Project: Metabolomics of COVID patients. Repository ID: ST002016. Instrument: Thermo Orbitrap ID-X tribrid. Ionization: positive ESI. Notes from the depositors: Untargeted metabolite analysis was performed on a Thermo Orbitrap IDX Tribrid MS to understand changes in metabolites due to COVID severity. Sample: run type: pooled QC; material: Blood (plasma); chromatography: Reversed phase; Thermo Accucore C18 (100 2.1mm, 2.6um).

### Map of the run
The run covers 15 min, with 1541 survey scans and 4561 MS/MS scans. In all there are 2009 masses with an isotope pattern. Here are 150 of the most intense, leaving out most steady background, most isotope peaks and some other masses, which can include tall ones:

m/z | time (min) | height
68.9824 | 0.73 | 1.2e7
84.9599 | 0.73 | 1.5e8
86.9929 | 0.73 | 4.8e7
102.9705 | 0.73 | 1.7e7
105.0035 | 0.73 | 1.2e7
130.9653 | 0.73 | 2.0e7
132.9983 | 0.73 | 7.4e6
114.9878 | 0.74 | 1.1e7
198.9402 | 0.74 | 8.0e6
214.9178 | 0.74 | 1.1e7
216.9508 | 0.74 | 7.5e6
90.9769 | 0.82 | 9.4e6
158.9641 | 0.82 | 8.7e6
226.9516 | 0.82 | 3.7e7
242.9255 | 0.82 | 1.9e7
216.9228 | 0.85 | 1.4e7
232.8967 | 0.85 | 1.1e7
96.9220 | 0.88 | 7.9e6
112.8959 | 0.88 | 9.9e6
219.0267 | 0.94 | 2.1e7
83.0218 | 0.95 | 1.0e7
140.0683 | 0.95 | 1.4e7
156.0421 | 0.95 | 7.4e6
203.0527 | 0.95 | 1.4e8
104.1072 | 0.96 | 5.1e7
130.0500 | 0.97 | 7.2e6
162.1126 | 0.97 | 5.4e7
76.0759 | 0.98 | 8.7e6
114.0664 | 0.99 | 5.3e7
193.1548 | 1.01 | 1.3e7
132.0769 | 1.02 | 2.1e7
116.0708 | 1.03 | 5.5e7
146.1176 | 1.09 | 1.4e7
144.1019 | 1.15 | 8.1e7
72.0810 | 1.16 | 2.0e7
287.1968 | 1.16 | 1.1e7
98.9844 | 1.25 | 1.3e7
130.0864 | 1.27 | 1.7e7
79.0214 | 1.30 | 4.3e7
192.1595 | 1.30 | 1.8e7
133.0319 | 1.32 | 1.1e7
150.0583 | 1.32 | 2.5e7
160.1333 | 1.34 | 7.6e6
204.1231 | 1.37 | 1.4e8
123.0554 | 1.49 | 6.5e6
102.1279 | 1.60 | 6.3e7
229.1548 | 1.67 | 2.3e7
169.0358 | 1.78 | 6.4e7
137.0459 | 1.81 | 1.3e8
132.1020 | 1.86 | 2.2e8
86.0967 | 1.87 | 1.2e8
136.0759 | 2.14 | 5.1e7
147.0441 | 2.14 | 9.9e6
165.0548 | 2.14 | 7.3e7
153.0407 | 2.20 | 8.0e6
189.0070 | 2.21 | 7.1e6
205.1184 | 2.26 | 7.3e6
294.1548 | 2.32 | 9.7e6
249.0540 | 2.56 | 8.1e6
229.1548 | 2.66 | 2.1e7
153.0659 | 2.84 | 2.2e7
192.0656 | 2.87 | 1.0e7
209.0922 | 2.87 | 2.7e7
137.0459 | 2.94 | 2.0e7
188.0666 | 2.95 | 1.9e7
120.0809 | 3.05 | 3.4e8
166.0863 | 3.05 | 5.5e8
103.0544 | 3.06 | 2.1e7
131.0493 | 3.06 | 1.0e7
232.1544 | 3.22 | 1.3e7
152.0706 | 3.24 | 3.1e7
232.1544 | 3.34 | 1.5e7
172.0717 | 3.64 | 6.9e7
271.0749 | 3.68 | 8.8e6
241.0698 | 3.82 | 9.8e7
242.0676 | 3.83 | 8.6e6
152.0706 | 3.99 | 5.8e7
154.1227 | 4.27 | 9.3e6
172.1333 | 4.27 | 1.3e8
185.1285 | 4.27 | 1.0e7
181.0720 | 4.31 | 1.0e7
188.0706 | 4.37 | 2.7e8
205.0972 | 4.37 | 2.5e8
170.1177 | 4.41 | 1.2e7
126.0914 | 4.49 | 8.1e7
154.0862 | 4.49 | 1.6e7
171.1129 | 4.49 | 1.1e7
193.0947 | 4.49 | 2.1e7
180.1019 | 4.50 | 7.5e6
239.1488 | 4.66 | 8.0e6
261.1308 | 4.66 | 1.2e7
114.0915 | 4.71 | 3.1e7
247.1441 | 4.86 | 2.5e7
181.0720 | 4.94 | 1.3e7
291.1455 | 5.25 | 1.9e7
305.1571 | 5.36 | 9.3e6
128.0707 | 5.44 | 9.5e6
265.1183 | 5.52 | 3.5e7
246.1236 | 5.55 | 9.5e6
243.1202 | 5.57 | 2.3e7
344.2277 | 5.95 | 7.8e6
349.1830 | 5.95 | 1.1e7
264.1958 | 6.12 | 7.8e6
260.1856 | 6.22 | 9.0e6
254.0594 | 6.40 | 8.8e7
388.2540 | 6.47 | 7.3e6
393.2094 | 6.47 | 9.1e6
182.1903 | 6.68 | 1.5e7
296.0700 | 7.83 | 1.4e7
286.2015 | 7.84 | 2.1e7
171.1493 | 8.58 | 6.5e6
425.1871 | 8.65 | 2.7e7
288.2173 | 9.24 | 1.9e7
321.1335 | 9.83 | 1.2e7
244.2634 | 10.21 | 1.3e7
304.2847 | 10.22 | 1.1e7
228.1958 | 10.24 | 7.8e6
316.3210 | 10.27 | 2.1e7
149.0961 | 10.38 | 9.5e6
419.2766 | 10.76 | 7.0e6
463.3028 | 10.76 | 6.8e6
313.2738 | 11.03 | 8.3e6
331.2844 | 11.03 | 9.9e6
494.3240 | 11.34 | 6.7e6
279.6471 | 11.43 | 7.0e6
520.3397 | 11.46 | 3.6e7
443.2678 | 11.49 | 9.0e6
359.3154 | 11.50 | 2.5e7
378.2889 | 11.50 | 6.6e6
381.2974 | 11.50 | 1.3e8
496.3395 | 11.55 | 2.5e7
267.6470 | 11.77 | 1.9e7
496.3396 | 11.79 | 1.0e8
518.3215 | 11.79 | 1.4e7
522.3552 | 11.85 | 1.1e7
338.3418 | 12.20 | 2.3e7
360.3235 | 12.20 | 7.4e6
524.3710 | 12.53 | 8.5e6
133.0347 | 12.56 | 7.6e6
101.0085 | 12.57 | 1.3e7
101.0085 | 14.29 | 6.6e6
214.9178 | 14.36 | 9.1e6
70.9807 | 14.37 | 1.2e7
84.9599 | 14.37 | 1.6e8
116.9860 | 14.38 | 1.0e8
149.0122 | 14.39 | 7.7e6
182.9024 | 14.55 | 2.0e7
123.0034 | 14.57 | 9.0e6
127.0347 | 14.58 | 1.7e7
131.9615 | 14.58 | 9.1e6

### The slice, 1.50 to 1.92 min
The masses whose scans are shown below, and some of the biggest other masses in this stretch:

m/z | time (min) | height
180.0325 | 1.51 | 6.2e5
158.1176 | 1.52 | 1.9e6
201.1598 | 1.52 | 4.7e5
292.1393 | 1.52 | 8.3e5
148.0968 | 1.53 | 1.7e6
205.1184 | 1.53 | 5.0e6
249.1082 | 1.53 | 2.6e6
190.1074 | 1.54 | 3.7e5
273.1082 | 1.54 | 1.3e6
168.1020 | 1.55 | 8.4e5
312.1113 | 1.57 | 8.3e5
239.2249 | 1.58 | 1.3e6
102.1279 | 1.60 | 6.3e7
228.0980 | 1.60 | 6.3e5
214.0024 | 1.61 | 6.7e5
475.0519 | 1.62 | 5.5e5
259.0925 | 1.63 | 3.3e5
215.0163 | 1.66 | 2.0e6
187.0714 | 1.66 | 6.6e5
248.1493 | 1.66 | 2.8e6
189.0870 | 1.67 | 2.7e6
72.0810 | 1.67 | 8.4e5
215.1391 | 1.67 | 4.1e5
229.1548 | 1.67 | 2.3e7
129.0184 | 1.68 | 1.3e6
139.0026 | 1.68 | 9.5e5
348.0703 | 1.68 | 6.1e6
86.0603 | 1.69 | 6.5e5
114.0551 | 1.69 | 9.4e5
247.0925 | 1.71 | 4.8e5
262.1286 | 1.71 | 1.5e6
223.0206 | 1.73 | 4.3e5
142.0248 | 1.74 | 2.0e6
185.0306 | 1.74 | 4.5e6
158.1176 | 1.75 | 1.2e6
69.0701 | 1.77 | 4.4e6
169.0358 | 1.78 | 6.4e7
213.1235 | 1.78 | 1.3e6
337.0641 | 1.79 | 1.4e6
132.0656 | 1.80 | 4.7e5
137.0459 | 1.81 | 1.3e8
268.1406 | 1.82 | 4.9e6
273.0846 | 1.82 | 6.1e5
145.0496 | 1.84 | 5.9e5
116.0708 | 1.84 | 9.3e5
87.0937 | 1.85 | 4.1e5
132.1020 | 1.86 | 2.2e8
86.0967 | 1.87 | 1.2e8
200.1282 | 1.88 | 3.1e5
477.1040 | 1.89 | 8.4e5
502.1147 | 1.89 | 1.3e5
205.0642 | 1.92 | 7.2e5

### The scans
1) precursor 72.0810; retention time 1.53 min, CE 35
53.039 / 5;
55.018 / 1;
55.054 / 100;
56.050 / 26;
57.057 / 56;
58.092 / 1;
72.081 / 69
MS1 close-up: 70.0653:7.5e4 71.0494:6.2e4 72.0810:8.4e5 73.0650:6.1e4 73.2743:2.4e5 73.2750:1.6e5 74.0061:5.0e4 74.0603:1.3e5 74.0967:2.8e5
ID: Likely formula C4H9N ([M+H]+, ion C4H10N+). Estimated probability 0.86.
Annotated peaks: 72.081 precursor | 56.050 C3H6N+ (CH4 lost) | 55.054 C4H7+ (NH3 lost)

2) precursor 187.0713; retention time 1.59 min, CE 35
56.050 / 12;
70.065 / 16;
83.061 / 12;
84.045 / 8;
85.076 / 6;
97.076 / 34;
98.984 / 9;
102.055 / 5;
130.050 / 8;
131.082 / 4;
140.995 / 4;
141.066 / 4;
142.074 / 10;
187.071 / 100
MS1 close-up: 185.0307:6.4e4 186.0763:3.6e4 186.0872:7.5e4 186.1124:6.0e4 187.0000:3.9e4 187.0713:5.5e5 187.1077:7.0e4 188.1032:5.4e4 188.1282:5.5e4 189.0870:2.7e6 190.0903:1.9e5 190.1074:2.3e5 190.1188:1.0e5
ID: The ion is C7H11N2O4+. Estimated probability 0.99.
Annotated peaks: 187.071 precursor | 141.066 C6H9N2O2+ (CH2O2 lost) | 131.082 C5H11N2O2+ (C2O2 lost) | 130.050 C5H8NO3+ (C2H3NO lost) | 102.055 C4H8NO2+ (C3H3NO2 lost) | 97.076 C5H9N2+ (C2H2O4 lost) | 85.076 C4H9N2+ (C3H2O4 lost) | 84.045 C4H6NO+ (C3H5NO3 lost) | 83.061 C4H7N2+ (C3H4O4 lost) | 70.065 C4H8N+ (C3H3NO4 lost) | 56.050 C3H6N+ (C4H5NO4 lost)

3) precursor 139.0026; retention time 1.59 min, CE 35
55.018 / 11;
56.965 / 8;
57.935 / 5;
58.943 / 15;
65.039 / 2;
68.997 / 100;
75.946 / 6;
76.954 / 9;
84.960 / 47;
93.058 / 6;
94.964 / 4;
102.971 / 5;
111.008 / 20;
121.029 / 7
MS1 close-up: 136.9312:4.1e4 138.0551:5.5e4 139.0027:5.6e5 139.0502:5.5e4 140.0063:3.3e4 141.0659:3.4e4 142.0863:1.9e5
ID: The ion is C6H3O4+. Estimated probability 0.91.
Chance of each structure: 2-hydroxy-6-oxopyran-4-carboxylic acid, O=C(O)c1cc(O)oc(=O)c1 as [M+H-H2O]+ (4%) | 4-hydroxy-6-oxopyran-3-carboxylic acid, O=C(O)c1coc(=O)cc1O as [M+H-H2O]+ (3%) | 3-hydroxy-7-oxabicyclo[4.1.0]hepta-1(6),3-diene-2,5-dione, O=c1cc(O)c(=O)c2oc1=2 as [M+H]+ (3%) | other (90%)
Annotated peaks: 111.008 C5H3O3+ (CO lost) | 68.997 C3HO2+ (C3H2O2 lost) | 55.018 C3H3O+ (C3O3 lost)

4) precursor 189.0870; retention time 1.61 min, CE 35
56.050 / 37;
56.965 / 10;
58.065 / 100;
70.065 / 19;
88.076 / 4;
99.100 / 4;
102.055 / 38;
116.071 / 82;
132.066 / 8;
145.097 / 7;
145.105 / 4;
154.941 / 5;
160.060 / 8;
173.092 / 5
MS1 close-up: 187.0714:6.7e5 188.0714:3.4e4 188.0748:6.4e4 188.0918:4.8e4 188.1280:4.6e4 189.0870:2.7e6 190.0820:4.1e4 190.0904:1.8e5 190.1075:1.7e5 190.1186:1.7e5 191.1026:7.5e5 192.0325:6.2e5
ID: The ion is C7H13N2O4+. Estimated probability 0.98.
Annotated peaks: 160.060 C6H10NO4+ (CH3N lost) | 145.097 C6H13N2O2+ (CO2 lost) | 132.066 C5H10NO3+ (C2H3NO lost) | 116.071 C5H10NO2+ (C2H3NO2 lost) | 102.055 C4H8NO2+ (C3H5NO2 lost) | 88.076 C4H10NO+ (C3H3NO3 lost) | 70.065 C4H8N+ (C3H5NO4 lost) | 58.065 C3H8N+ (C4H5NO4 lost) | 56.050 C3H6N+ (C4H7NO4 lost)

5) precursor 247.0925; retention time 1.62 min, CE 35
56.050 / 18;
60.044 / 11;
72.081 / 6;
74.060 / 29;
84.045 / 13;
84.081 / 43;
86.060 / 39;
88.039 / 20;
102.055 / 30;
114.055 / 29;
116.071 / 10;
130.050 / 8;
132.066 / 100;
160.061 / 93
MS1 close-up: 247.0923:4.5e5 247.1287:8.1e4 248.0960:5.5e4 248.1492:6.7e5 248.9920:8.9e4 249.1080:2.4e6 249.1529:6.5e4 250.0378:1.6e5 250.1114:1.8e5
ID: The ion is C9H15N2O6+. Estimated probability 1.00.
Chance of each structure: O=C(O)CN(CO)CCN(CC(=O)O)CC(=O)O as [M+H-H2O]+ (17%) | C=[N+](CCN(CC(=O)O)CC(=O)O)CC(=O)O as [M]+ (6%) | other (77%)
Annotated peaks: 160.061 C6H10NO4+ (C3H5NO2 lost) | 132.066 C5H10NO3+ (C4H5NO3 lost) | 130.050 C5H8NO3+ (C4H7NO3 lost) | 116.071 C5H10NO2+ (C4H5NO4 lost) | 114.055 C5H8NO2+ (C4H7NO4 lost) | 102.055 C4H8NO2+ (C5H7NO4 lost) | 88.039 C3H6NO2+ (C6H9NO4 lost) | 86.060 C4H8NO+ (C5H7NO5 lost) | 84.081 C5H10N+ (C4H5NO6 lost) | 84.045 C4H6NO+ (C5H9NO5 lost) | 74.060 C3H8NO+ (C6H7NO5 lost) | 72.081 C4H10N+ (C5H5NO6 lost) | 60.044 C2H6NO+ (C7H9NO5 lost) | 56.050 C3H6N+ (C6H9NO6 lost)

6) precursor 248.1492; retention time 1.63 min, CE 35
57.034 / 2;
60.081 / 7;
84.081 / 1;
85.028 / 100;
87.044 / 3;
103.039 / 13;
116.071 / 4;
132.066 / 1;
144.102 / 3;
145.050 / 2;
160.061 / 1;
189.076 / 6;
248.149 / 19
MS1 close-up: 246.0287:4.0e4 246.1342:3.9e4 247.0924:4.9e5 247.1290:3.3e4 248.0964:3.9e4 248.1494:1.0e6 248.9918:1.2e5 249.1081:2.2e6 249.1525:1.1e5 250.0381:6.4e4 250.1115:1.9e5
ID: Lipid CAR 4:0;O (C11H21NO5, [M+H]+), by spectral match.
Annotated peaks: 248.149 precursor | 189.076 C8H13O5+ (C3H9N lost) | 144.102 C7H14NO2+ (C4H8O3 lost) | 103.039 C4H7O3+ (C7H15NO2 lost) | 85.028 C4H5O2+ (C7H17NO3 lost) | 60.081 C3H10N+ (C8H12O5 lost)

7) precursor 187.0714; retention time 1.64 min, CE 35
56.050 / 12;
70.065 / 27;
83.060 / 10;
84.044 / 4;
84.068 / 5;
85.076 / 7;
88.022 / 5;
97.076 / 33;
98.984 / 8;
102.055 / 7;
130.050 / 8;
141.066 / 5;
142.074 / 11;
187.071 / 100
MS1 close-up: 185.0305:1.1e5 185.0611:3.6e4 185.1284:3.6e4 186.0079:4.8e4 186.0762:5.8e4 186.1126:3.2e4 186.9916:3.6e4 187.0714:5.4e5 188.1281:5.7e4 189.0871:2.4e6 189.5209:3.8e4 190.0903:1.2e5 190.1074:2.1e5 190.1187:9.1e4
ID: The ion is C7H11N2O4+. Estimated probability 0.99. Class: Carboxylic acids and derivatives.
Annotated peaks: 187.071 precursor | 141.066 C6H9N2O2+ (CH2O2 lost) | 130.050 C5H8NO3+ (C2H3NO lost) | 102.055 C4H8NO2+ (C3H3NO2 lost) | 97.076 C5H9N2+ (C2H2O4 lost) | 85.076 C4H9N2+ (C3H2O4 lost) | 84.044 C4H6NO+ (C3H5NO3 lost) | 83.060 C4H7N2+ (C3H4O4 lost) | 70.065 C4H8N+ (C3H3NO4 lost) | 56.050 C3H6N+ (C4H5NO4 lost)

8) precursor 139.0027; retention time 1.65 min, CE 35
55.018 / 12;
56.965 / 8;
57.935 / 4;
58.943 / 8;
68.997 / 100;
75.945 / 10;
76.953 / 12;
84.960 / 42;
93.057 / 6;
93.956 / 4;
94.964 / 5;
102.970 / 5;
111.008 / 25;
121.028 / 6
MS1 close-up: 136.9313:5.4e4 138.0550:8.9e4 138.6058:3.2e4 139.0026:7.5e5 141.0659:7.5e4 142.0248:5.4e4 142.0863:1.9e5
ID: Tentative composition C6H3O4+. A better scan would help confirm this. Estimated probability 0.89.
Annotated peaks: 111.008 C5H3O3+ (CO lost) | 68.997 C3HO2+ (C3H2O2 lost) | 55.018 C3H3O+ (C3O3 lost)

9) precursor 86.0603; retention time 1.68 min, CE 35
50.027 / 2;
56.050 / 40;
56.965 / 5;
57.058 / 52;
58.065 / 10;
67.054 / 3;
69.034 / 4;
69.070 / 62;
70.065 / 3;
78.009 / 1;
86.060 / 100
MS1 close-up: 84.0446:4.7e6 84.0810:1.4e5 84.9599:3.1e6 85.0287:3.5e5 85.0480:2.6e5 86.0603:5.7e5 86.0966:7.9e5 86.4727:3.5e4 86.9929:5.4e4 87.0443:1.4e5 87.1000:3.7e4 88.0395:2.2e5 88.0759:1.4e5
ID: The ion is C4H8NO+. Possibly formed in the source. Estimated probability 1.00. The spectrum may be mixed.
Annotated peaks: 86.060 precursor | 69.034 C4H5O+ (NH3 lost) | 58.065 C3H8N+ (CO lost) | 56.050 C3H6N+ (CH2O lost)

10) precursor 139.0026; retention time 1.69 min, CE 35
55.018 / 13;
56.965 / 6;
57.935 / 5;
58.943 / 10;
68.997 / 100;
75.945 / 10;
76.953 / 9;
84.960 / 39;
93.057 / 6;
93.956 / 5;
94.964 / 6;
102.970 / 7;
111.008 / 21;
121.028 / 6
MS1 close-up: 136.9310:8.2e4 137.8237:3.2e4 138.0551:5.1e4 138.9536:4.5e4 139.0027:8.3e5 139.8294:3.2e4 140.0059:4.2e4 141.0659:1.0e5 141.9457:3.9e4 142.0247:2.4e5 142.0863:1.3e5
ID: Tentative composition C6H3O4+. A better scan would help confirm this. Estimated probability 0.89.
Annotated peaks: 111.008 C5H3O3+ (CO lost) | 68.997 C3HO2+ (C3H2O2 lost) | 55.018 C3H3O+ (C3O3 lost)

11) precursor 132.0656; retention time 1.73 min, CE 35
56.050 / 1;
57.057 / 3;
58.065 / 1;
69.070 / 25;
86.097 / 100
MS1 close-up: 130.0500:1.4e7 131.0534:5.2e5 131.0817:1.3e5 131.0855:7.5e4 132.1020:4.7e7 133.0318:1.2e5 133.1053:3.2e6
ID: Tentative composition C5H10NO3+. Another ion of the same compound would help confirm this. Much of the strong signal is not assigned to this ion. The spectrum may be mixed.

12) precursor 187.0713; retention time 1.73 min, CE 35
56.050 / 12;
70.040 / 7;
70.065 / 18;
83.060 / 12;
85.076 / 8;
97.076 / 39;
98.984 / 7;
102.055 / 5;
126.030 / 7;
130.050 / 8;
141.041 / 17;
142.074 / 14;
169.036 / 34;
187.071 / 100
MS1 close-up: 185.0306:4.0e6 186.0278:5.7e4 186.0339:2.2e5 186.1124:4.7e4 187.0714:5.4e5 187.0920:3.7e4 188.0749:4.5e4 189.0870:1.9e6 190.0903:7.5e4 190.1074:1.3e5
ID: The ion is C7H11N2O4+. A better scan would help confirm this. Estimated probability 0.97.
Annotated peaks: 187.071 precursor | 130.050 C5H8NO3+ (C2H3NO lost) | 102.055 C4H8NO2+ (C3H3NO2 lost) | 97.076 C5H9N2+ (C2H2O4 lost) | 85.076 C4H9N2+ (C3H2O4 lost) | 83.060 C4H7N2+ (C3H4O4 lost) | 70.065 C4H8N+ (C3H3NO4 lost) | 56.050 C3H6N+ (C4H5NO4 lost)

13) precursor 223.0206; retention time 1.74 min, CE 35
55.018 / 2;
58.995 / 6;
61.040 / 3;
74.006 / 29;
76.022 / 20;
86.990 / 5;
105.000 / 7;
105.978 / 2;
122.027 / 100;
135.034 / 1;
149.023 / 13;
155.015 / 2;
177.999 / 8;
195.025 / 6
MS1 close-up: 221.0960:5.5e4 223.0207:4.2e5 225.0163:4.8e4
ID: Likely formula C6H10N2O3S2 ([M+H]+, ion C6H11N2O3S2+). Estimated probability 0.73.
Annotated peaks: 195.025 C5H11N2O2S2+ (CO lost) | 177.999 C5H8NO2S2+ (CH3NO lost) | 122.027 C3H8NO2S+ (C3H3NOS lost) | 105.000 C3H5O2S+ (C3H6N2OS lost) | 86.990 C3H3OS+ (C3H8N2O2S lost) | 76.022 C2H6NS+ (C4H5NO3S lost) | 74.006 C2H4NS+ (C4H7NO3S lost) | 58.995 C2H3S+ (C4H8N2O3S lost)

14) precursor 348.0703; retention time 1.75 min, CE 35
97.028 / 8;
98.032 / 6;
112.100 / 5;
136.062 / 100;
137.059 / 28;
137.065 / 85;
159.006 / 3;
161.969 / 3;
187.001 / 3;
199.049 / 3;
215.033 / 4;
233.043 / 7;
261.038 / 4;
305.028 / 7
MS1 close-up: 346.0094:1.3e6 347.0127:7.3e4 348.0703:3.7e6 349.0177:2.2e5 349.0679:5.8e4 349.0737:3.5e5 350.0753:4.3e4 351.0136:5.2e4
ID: Likely adenosine 5'-monophosphate, Nc1ncnc2c1ncn2C1OC(COP(=O)(O)O)C(O)C1O or a close isomer (C10H14N5O7P, [M+H]+). Estimated probability 0.83. Class: Purine nucleotides.
Chance of each structure for C10H14N5O7P [M+H]+: adenosine 5'-monophosphate, Nc1ncnc2c1ncn2C1OC(COP(=O)(O)O)C(O)C1O (26%) | 2'-Adenylic acid, Nc1ncnc2c1ncn2C1OC(CO)C(O)C1OP(=O)(O)O (8%) | 3'-AMP, Nc1ncnc2c1ncn2C1OC(CO)C(OP(=O)(O)O)C1O (4%) | Alpha-adenosine monophosphate, Nc1ncnc2ncn(C3OC(COP(=O)(O)O)C(O)C3O)c12 (3%) | 7-(5-O-phosphono-ribofuranosyl)-7H-purin-2-amine, N=c1nc2ncn(C3OC(COP(=O)(O)O)C(O)C3O)c2c[nH]1 (3%) | other (56%)
Annotated peaks: 305.028 C8H10N4O7P+ (C2H5N lost) | 261.038 C7H10N4O5P+ (C3H5NO2 lost) | 233.043 C6H10N4O4P+ (C4H5NO3 lost) | 136.062 C5H6N5+ | 97.028 C5H5O2+

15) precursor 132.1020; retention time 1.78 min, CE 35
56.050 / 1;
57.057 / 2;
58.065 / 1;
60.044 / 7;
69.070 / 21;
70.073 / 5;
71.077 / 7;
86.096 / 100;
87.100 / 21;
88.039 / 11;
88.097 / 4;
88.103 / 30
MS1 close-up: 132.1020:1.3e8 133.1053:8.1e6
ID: Tentatively Isoleucine, CCC(C)C(N)C(=O)O or a related isomer (C6H13NO2, [M+H]+). Estimated probability 0.58.
Annotated peaks: 88.039 C3H6NO2+ (C3H8 lost) | 86.096 C5H12N+ (CH2O2 lost) | 69.070 C5H9+ (CH5NO2 lost) | 60.044 C2H6NO+ (C4H8O lost)

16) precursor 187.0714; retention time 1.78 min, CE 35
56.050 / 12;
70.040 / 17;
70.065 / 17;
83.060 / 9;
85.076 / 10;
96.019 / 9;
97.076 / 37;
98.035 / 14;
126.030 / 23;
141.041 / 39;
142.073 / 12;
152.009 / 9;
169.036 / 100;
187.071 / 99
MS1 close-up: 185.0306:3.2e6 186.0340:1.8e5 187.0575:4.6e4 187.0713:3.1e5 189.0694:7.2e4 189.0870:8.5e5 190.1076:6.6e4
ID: The ion is C7H11N2O4+. A better scan would help confirm this.

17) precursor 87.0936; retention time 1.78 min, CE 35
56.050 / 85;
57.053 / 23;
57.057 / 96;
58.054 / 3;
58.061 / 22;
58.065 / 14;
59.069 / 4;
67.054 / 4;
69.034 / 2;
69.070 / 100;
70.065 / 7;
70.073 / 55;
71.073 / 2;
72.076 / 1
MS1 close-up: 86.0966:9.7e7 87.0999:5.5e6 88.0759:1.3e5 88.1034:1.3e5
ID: Small ions: 70.065 C4H8N+, 58.065 C3H8N+, 56.050 C3H6N+. The spectrum may be mixed.

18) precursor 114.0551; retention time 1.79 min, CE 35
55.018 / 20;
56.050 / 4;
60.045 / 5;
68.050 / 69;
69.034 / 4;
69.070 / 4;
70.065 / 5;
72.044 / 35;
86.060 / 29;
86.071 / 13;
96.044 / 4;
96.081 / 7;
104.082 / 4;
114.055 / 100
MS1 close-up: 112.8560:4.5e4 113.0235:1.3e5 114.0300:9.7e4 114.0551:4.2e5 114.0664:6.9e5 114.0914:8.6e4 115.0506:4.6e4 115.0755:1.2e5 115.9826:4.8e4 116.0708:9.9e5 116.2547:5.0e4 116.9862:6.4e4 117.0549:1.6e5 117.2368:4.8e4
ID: The ion is C5H8NO2+. Possibly formed in the source. Estimated probability 1.00.
Annotated peaks: 114.055 precursor | 96.044 C5H6NO+ (H2O lost) | 86.060 C4H8NO+ (CO lost) | 72.044 C3H6NO+ (C2H2O lost) | 70.065 C4H8N+ (CO2 lost) | 69.034 C4H5O+ (CH3NO lost) | 68.050 C4H6N+ (CH2O2 lost) | 60.045 C2H6NO+ (C3H2O lost) | 56.050 C3H6N+ (C2H2O2 lost) | 55.018 C3H3O+ (C2H5NO lost)

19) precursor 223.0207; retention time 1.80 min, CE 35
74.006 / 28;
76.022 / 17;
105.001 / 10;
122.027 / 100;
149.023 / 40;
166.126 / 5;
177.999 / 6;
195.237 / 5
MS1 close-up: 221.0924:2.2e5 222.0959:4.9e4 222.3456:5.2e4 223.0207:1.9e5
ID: Likely formula C6H10N2O3S2 ([M+H]+, ion C6H11N2O3S2+). Estimated probability 0.72.
Annotated peaks: 177.999 C5H8NO2S2+ (CH3NO lost) | 122.027 C3H8NO2S+ (C3H3NOS lost) | 105.001 C3H5O2S+ (C3H6N2OS lost) | 76.022 C2H6NS+ (C4H5NO3S lost) | 74.006 C2H4NS+ (C4H7NO3S lost)

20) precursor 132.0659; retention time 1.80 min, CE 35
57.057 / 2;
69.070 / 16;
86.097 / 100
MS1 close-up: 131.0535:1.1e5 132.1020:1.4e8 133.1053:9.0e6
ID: Tentative composition C5H10NO3+. Another ion of the same compound would help confirm this. Much of the strong signal is not assigned to this ion. The spectrum may be mixed.

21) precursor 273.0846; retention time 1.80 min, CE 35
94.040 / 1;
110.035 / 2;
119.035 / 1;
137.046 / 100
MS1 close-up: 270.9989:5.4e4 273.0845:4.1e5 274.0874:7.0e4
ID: The ion is C10H9N8O2+. Estimated probability 0.98.
Annotated peaks: 137.046 C5H5N4O+ (C5H4N4O lost)

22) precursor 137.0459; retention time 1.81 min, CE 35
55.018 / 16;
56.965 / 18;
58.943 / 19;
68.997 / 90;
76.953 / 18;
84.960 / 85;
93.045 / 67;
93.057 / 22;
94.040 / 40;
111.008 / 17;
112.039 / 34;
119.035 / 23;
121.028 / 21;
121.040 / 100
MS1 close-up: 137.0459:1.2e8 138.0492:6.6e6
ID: Tentative composition C5H5N4O+. Much of the strong signal is not assigned to this ion.

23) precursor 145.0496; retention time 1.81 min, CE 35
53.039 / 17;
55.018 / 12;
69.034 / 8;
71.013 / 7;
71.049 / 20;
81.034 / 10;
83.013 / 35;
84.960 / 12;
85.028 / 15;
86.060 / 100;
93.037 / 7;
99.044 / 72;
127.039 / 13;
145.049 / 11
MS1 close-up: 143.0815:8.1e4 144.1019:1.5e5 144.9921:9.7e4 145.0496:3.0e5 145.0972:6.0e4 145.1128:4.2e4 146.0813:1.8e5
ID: The ion is C6H9O4+. Estimated probability 0.99.
Annotated peaks: 145.049 precursor | 127.039 C6H7O3+ (H2O lost) | 99.044 C5H7O2+ (CH2O2 lost) | 85.028 C4H5O2+ (C2H4O2 lost) | 83.013 C4H3O2+ (C2H6O2 lost) | 81.034 C5H5O+ (CH2O2 + H2O lost) | 71.049 C4H7O+ (C2H2O3 lost) | 71.013 C3H3O2+ (C3H6O2 lost) | 69.034 C4H5O+ (C2H4O3 lost) | 55.018 C3H3O+ (C3H6O3 lost) | 53.039 C4H5+ (C2H4O4 lost)

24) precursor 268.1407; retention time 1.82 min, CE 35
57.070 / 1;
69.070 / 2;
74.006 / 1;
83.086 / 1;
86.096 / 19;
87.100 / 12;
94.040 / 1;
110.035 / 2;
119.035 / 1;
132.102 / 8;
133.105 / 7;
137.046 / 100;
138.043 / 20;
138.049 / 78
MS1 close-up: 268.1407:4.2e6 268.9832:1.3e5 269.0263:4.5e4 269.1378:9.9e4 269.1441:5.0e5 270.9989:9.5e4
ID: Likely formula C11H17N5O3 ([M+H]+, ion C11H18N5O3+). A better scan would help confirm this. Estimated probability 0.84.
Annotated peaks: 138.043 C6H6N2O2+• | 137.046 C5H5N4O+ (C6H13NO2 lost) | 132.102 C6H14NO2+ (C5H4N4O lost) | 86.096 C5H12N+ (C6H6N4O3 lost)

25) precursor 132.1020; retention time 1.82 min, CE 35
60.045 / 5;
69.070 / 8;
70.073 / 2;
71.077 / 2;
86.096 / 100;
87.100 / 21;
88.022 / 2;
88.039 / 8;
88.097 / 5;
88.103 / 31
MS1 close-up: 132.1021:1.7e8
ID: Tentatively Isoleucine, CCC(C)C(N)C(=O)O or a related isomer (C6H13NO2, [M+H]+). Estimated probability 0.59.
Annotated peaks: 88.039 C3H6NO2+ (C3H8 lost) | 86.096 C5H12N+ (CH2O2 lost) | 69.070 C5H9+ (CH5NO2 lost) | 60.045 C2H6NO+ (C4H8O lost)

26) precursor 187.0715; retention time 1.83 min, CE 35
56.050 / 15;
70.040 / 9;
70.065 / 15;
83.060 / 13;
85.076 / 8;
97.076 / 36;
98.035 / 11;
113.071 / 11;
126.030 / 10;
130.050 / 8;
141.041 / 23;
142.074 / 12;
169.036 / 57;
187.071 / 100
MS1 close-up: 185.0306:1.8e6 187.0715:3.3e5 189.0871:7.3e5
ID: The ion is C7H11N2O4+. A better scan would help confirm this. Estimated probability 0.97.
Annotated peaks: 187.071 precursor | 130.050 C5H8NO3+ (C2H3NO lost) | 113.071 C5H9N2O+ (C2H2O3 lost) | 97.076 C5H9N2+ (C2H2O4 lost) | 85.076 C4H9N2+ (C3H2O4 lost) | 83.060 C4H7N2+ (C3H4O4 lost) | 70.065 C4H8N+ (C3H3NO4 lost) | 56.050 C3H6N+ (C4H5NO4 lost)

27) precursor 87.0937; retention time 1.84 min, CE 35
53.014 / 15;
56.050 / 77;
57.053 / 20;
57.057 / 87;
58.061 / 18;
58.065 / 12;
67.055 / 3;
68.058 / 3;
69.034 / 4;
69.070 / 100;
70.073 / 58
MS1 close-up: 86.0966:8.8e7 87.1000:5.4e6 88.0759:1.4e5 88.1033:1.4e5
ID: Small ions: 58.065 C3H8N+, 56.050 C3H6N+. The spectrum may be mixed.

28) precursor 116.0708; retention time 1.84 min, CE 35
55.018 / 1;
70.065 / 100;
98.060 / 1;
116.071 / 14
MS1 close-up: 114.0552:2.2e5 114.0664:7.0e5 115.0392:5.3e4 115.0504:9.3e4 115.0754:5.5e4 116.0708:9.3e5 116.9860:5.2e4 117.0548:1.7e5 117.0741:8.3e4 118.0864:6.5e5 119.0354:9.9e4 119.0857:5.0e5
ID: Likely formula C5H9NO2 ([M+H]+, ion C5H10NO2+). Estimated probability 0.74.
Chance of each structure for C5H9NO2 [M+H]+: Proline, O=C(O)C1CCCN1 (17%) | other (83%)
Annotated peaks: 116.071 precursor | 70.065 C4H8N+ (CH2O2 lost)

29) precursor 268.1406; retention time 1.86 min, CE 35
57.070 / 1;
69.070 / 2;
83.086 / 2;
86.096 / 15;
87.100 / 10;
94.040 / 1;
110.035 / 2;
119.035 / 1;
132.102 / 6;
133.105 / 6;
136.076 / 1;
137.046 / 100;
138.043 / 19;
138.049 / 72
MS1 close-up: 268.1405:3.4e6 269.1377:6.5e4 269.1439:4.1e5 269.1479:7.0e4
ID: Likely formula C11H17N5O3 ([M+H]+, ion C11H18N5O3+). A better scan would help confirm this. Estimated probability 0.84.
Annotated peaks: 138.043 C6H6N2O2+• | 137.046 C5H5N4O+ (C6H13NO2 lost) | 132.102 C6H14NO2+ (C5H4N4O lost) | 86.096 C5H12N+ (C6H6N4O3 lost)

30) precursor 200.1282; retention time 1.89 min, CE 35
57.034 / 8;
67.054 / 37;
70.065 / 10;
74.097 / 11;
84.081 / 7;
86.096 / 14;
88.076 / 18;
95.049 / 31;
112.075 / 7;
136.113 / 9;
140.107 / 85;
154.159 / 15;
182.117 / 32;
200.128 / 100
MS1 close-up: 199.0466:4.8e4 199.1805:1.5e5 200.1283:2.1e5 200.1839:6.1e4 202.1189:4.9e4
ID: The ion is C10H18NO3+. Estimated probability 0.99.
Annotated peaks: 200.128 precursor | 182.117 C10H16NO2+ (H2O lost) | 140.107 C8H14NO+ (C2H4O2 lost) | 136.113 C9H14N+ (CH2O2 + H2O lost) | 112.075 C6H10NO+ (C4H8O2 lost) | 95.049 C6H7O+ (C4H11NO2 lost) | 88.076 C4H10NO+ (C6H8O2 lost) | 86.096 C5H12N+ (C5H6O3 lost) | 84.081 C5H10N+ (C5H8O3 lost) | 74.097 C4H12N+ (C6H6O3 lost) | 70.065 C4H8N+ (C6H10O3 lost) | 67.054 C5H7+ (C5H11NO3 lost) | 57.034 C3H5O+ (C7H13NO2 lost)

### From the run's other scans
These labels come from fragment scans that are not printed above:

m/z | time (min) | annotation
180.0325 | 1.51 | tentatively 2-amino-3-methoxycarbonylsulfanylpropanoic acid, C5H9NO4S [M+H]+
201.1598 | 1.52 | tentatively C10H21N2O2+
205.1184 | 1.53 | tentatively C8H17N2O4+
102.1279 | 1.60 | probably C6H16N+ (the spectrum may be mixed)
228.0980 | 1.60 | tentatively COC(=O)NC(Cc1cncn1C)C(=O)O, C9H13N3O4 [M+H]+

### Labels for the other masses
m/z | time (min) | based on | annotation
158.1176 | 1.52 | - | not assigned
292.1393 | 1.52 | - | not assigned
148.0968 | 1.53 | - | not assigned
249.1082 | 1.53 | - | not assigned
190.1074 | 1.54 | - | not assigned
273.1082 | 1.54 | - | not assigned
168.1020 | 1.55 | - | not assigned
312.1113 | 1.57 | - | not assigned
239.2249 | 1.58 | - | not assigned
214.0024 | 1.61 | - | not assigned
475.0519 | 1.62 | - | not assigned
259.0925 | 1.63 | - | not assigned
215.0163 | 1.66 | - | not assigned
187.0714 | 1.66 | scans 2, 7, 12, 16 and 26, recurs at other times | C7H11N2O4+ (perhaps background, or a peak's tail)
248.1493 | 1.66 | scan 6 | putatively CAR 4:0;O, C11H21NO5 [M+H]+
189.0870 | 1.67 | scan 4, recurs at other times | C7H13N2O4+ (perhaps background, or a peak's tail)
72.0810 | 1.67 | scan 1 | probably C4H9N [M+H]+
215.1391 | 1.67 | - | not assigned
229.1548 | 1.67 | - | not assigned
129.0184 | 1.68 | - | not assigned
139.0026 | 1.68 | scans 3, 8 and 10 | C6H3O4+
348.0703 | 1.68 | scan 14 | likely adenosine 5'-monophosphate or an isomer, C10H14N5O7P [M+H]+
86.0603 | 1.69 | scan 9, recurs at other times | C4H8NO+ (the spectrum may be mixed) (perhaps background, or a peak's tail)
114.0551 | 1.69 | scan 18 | C5H8NO2+
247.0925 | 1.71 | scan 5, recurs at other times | C9H15N2O6+ (perhaps background, or a peak's tail)
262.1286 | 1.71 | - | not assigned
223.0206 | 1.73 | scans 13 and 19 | probably C6H10N2O3S2 [M+H]+
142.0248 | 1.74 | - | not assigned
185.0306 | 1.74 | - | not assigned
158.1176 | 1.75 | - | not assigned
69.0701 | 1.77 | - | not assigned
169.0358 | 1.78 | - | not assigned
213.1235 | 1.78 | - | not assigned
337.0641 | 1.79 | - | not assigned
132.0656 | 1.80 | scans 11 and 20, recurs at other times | tentatively C5H10NO3+ (the spectrum may be mixed) (perhaps background, or a peak's tail)
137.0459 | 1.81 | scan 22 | tentatively C5H5N4O+ (the spectrum may be mixed)
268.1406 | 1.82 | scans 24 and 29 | probably C11H17N5O3 [M+H]+
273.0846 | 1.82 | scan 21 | C10H9N8O2+
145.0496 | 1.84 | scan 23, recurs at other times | C6H9O4+ (perhaps background, or a peak's tail)
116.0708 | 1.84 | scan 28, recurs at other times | probably C5H9NO2 [M+H]+ (perhaps background, or a peak's tail)
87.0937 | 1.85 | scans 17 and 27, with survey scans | probably an isotope peak of 86.0967
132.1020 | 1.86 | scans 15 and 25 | tentatively Isoleucine or an isomer, C6H13NO2 [M+H]+
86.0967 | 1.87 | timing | probably an in-source fragment of the molecule that gives 132.1020 (tentatively Isoleucine or an isomer)
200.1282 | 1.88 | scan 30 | C10H18NO3+
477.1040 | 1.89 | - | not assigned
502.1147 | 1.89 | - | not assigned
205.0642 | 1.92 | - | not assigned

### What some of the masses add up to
- At 1.86 min, 2 masses probably come from one molecule, tentatively Isoleucine or an isomer (C6H13NO2): 132.1020 [M+H]+ and 86.0967 fragment.